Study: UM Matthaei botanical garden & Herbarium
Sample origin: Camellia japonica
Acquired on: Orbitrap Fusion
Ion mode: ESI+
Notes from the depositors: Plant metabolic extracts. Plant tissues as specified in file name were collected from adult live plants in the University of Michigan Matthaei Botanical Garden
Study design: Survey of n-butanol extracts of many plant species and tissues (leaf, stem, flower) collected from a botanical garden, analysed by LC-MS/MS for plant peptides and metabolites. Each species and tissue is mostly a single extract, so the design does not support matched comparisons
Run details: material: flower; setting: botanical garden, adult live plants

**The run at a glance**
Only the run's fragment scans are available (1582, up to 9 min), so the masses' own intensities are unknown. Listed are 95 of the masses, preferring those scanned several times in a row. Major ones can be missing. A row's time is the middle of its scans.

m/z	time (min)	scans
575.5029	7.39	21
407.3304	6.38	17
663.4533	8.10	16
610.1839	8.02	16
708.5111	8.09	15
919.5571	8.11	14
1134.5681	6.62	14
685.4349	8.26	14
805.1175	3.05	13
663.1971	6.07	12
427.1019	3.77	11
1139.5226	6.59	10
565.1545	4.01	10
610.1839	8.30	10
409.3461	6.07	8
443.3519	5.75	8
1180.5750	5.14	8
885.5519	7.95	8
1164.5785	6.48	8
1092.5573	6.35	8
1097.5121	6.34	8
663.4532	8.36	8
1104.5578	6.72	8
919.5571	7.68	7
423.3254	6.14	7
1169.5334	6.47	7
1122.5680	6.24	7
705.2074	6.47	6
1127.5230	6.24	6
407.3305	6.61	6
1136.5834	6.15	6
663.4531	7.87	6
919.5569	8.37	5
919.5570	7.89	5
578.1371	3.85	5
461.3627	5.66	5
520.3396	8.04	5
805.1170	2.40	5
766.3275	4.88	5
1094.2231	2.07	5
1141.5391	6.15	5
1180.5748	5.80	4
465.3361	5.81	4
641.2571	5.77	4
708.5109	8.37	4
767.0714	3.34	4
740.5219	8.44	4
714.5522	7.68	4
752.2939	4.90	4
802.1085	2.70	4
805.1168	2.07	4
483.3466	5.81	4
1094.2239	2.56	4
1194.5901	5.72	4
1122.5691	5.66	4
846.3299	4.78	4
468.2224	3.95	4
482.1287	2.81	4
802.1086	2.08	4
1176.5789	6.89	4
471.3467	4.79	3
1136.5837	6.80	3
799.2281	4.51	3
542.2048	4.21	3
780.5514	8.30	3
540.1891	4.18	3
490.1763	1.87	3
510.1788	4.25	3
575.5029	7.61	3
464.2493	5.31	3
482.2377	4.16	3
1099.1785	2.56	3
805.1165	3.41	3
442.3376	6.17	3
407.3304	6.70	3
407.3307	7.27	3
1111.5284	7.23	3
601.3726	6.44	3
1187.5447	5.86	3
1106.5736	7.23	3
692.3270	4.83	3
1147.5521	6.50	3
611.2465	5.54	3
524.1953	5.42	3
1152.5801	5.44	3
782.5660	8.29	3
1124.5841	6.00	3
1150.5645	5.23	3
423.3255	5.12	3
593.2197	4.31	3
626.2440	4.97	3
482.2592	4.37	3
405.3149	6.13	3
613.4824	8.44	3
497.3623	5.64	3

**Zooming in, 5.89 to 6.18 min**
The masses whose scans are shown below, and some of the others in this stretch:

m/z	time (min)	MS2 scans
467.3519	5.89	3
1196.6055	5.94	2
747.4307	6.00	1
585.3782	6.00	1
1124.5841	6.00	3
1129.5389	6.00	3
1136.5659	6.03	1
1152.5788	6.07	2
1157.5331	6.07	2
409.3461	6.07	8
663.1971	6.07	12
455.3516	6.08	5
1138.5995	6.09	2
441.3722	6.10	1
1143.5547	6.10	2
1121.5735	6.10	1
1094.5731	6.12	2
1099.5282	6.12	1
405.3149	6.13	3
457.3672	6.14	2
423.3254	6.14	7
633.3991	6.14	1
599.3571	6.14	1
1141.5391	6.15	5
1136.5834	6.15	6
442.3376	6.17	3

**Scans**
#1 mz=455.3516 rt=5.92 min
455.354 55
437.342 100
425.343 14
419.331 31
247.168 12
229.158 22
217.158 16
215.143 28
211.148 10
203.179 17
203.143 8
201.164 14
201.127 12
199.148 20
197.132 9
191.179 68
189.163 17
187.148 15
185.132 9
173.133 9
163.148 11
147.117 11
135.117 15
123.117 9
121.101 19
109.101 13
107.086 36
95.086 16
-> Ion formula C30H47O3+; adduct and structure open. Class: Prenol lipids. May be an in-source fragment.

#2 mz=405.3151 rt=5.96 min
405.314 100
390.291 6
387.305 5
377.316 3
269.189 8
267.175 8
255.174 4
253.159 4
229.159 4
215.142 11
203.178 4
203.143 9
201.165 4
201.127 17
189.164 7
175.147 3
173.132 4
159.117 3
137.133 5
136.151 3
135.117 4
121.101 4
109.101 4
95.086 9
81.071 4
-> Ion formula probably C29H41O+.

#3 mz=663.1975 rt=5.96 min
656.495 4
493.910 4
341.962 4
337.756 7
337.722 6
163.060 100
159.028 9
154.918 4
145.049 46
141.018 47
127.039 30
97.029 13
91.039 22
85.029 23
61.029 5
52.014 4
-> Fragments: 163.060 C6H11O5+, 141.018 C6H5O4+. Ion formula C24H39O21+; adduct and structure open. Class: Organooxygen compounds.

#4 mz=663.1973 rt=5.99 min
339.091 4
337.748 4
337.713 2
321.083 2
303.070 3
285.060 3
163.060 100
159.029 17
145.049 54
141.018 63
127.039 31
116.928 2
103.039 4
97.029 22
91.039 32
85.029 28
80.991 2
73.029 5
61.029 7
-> Ion formula C24H39O21+; adduct and structure open. Class: Organooxygen compounds.

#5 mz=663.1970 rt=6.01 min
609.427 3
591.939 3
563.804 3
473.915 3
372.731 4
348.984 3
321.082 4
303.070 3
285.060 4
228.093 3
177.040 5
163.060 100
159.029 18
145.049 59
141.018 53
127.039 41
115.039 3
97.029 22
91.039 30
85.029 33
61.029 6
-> Assigned ions: 163.060 C6H11O5+, 145.049 C6H9O4+, 141.018 C6H5O4+, 127.039 C6H7O3+. Ion formula C24H39O21+; adduct and structure open. Class: Organooxygen compounds.

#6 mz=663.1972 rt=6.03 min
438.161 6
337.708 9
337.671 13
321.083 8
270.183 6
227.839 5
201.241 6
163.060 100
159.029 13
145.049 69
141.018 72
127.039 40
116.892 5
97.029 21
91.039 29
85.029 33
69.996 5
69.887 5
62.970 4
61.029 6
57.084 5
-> Fragments: 163.060 C6H11O5+, 145.049 C6H9O4+, 141.018 C6H5O4+, 127.039 C6H7O3+. Ion formula C24H39O21+; adduct and structure open. Class: Organooxygen compounds.

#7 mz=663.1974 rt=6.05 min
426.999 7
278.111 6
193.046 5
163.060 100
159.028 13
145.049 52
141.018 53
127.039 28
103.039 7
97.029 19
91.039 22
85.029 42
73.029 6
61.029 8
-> Assigned product ions: 163.060 C6H11O5+, 141.018 C6H5O4+. Ion formula C24H39O21+; adduct and structure open. Class: Organooxygen compounds.

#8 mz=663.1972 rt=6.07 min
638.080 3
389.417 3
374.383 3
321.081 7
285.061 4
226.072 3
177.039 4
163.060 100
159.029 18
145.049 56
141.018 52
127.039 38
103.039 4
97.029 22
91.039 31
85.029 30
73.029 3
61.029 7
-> Peaks explained: 163.060 C6H11O5+, 145.049 C6H9O4+, 141.018 C6H5O4+. Ion formula C24H39O21+; adduct and structure open. Class: Organooxygen compounds.

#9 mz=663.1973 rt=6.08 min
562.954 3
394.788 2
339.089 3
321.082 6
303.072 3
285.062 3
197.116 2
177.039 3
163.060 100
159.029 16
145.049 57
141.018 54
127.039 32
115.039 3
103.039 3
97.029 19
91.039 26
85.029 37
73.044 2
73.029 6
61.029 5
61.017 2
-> Ion formula C24H39O21+; adduct and structure open. Class: Organooxygen compounds.

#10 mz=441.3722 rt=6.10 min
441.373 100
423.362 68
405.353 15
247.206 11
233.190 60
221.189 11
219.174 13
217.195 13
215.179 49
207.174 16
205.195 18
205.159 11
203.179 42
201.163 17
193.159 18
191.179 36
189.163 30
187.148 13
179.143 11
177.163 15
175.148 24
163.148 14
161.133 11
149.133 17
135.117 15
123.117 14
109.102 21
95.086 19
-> Ion formula C30H49O2+; adduct and structure open. Class: Prenol lipids.

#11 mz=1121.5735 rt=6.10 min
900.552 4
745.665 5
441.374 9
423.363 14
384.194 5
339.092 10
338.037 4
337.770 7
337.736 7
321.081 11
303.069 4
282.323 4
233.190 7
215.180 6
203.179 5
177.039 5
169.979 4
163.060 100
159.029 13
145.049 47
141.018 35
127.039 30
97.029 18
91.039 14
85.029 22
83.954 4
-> Fragments: 163.060 C6H11O5+, 145.049 C6H9O4+, 141.018 C6H5O4+. Tentatively Camellioside D, CC1(C)CCC2(CO)C(O)CC3(C)C(=CCC4C5(C)CCC(OC6OC(C(=O)O)C(O)C(OC7OC(CO)C(O)C(O)C7OC7OC(CO)C(O)C(O)C7O)C6OC6OC(CO)C(O)C(O)C6O)C(C)(C)C5CCC43C)C2C1 or a related isomer (C54H88O24, [M+H]+). Class: Prenol lipids.

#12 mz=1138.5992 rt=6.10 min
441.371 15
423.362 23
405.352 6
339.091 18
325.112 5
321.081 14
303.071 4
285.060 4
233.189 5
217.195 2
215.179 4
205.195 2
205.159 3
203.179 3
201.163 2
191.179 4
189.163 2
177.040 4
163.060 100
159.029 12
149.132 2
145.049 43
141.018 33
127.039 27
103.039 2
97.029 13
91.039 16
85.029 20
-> Comes out with scan 11, and the two masses fit one molecule, C54H88O24, as [M+H]+ there and [M+NH4]+ here. Tentatively Camellioside D, CC1(C)CCC2(CO)C(O)CC3(C)C(=CCC4C5(C)CCC(OC6OC(C(=O)O)C(O)C(OC7OC(CO)C(O)C(O)C7OC7OC(CO)C(O)C(O)C7O)C6OC6OC(CO)C(O)C(O)C6O)C(C)(C)C5CCC43C)C2C1 or a related isomer (C54H88O24, [M+NH4]+). Class: Prenol lipids.

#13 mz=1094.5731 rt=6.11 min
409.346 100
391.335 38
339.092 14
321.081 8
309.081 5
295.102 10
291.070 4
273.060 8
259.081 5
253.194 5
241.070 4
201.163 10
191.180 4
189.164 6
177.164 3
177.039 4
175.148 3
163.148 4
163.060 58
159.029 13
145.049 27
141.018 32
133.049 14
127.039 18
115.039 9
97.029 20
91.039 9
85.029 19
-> C52H88NO23+; most likely C52H84O23 as [M+NH4]+. No structure assigned. Class: Prenol lipids.

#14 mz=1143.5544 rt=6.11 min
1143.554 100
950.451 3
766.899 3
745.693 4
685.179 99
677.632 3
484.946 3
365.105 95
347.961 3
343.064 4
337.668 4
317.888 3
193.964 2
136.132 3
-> Elutes with scan 11, and together they fit one molecule, C54H88O24, as [M+H]+ there and [M+Na]+ here. That would make the ion C54H88NaO24+.

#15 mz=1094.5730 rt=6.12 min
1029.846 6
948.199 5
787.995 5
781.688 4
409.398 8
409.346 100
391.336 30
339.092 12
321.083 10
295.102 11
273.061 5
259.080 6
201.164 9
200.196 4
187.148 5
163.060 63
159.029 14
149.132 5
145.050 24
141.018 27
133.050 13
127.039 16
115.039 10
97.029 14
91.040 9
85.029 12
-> C52H88NO23+; most likely C52H84O23 as [M+NH4]+. No structure assigned. Class: Prenol lipids.

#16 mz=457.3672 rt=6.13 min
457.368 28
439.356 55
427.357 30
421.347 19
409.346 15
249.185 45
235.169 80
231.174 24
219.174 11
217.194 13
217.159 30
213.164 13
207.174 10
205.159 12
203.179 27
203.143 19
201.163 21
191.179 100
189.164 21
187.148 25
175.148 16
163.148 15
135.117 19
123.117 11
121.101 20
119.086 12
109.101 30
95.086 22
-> Fragment formulas: 235.169 C15H23O2+, 191.179 C14H23+. Level 3: related to the [M+H]+ ion of Ursolic acid 3-acetate, CC(=O)OC1CCC2(C)C(CCC3(C)C2CC=C2C4C(C)C(C)CCC4(C(=O)O)CCC23C)C1(C)C, with -C2H2O (-42.0106 Da). That gives C30H48O3 ([M+H]+). The scaffold is a hypothesis.

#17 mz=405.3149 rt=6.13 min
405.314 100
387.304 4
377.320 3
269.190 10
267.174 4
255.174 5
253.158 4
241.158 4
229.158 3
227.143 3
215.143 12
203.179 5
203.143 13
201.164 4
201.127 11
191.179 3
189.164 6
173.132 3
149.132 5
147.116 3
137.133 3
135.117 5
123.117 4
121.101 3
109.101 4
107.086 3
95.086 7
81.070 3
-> Peaks explained: 269.190 C19H25O+, 215.143 C15H19O+, 203.143 C14H19O+, 201.127 C14H17O+, 189.164 C14H21+, 95.086 C7H11+. Ion formula probably C29H41O+.

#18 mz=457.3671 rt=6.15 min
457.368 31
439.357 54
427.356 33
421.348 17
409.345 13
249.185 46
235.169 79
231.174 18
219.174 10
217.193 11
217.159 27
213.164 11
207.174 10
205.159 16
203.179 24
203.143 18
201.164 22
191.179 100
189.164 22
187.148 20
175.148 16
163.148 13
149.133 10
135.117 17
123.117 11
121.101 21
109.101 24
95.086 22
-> Ion formula C30H49O3+; adduct and structure open. Class: Prenol lipids.

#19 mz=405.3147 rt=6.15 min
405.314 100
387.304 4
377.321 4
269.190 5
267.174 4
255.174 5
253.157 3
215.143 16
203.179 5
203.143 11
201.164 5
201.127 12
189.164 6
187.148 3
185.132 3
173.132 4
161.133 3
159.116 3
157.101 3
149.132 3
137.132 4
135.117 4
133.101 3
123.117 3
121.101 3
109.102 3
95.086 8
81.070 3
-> Ion formula probably C29H41O+.

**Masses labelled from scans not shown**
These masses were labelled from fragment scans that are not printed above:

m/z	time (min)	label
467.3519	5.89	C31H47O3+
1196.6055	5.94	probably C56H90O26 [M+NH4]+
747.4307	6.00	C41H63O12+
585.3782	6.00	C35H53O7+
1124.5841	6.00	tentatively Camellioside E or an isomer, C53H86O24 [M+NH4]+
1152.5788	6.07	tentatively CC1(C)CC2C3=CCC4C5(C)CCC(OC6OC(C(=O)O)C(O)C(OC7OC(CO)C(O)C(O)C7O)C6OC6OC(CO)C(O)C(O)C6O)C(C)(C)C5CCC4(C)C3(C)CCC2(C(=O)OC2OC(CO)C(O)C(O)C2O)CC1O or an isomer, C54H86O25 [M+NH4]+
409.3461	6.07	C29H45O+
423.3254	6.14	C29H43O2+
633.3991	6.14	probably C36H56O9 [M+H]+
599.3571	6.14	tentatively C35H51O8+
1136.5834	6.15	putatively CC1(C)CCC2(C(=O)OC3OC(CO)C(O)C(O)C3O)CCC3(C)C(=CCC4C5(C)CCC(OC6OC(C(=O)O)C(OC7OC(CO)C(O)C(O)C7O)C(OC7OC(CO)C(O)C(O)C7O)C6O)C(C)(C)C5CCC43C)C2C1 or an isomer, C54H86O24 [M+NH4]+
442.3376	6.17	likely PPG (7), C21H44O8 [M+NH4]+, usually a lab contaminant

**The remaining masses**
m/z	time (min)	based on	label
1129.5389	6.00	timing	probably [M+Na]+ of the molecule that gives 1124.5841 (tentatively Camellioside E or an isomer)
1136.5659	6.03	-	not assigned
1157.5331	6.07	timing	probably [M+Na]+ of the molecule that gives 1152.5788 (C54H86O25)
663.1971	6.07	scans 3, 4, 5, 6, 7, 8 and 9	C24H39O21+
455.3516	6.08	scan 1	C30H47O3+
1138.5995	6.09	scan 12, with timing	probably [M+NH4]+ of the molecule that gives 1121.5735 (tentatively Camellioside D or an isomer)
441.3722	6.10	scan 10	C30H49O2+
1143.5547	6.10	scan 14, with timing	probably [M+Na]+ of the molecule that gives 1121.5735 (tentatively Camellioside D or an isomer)
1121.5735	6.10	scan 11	tentatively Camellioside D or an isomer, C54H88O24 [M+H]+
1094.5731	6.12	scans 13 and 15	probably C52H84O23 [M+NH4]+
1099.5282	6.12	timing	probably [M+Na]+ of the molecule that gives 1094.5731 (C52H84O23)
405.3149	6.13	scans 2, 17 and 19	tentatively C29H41O+
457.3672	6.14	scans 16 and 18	probably C30H48O3 [M+H]+
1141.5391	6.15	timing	probably [M+Na]+ of the molecule that gives 1136.5834 (C54H86O24)

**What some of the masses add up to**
- At 6.00 min, 2 masses probably come from one molecule, tentatively Camellioside E or an isomer (C53H86O24): 1124.5841 [M+NH4]+ and 1129.5389 [M+Na]+.
- At 6.07 min, 2 masses probably come from one molecule, tentatively CC1(C)CC2C3=CCC4C5(C)CCC(OC6OC(C(=O)O)C(O)C(OC7OC(CO)C(O)C(O)C7O)C6OC6OC(CO)C(O)C(O)C6O)C(C)(C)C5CCC4(C)C3(C)CCC2(C(=O)OC2OC(CO)C(O)C(O)C2O)CC1O or an isomer (C54H86O25): 1152.5788 [M+NH4]+ and 1157.5331 [M+Na]+.
- At 6.10 min, 3 masses probably come from one molecule, tentatively Camellioside D or an isomer (C54H88O24): 1121.5735 [M+H]+, 1143.5547 [M+Na]+ and 1138.5995 [M+NH4]+.
- At 6.12 min, 2 masses probably come from one molecule, C52H84O23: 1094.5731 [M+NH4]+ and 1099.5282 [M+Na]+.
- At 6.15 min, 2 masses probably come from one molecule, putatively CC1(C)CCC2(C(=O)OC3OC(CO)C(O)C(O)C3O)CCC3(C)C(=CCC4C5(C)CCC(OC6OC(C(=O)O)C(OC7OC(CO)C(O)C(O)C7O)C(OC7OC(CO)C(O)C(O)C7O)C6O)C(C)(C)C5CCC43C)C2C1 or an isomer (C54H86O24): 1136.5834 [M+NH4]+ and 1141.5391 [M+Na]+.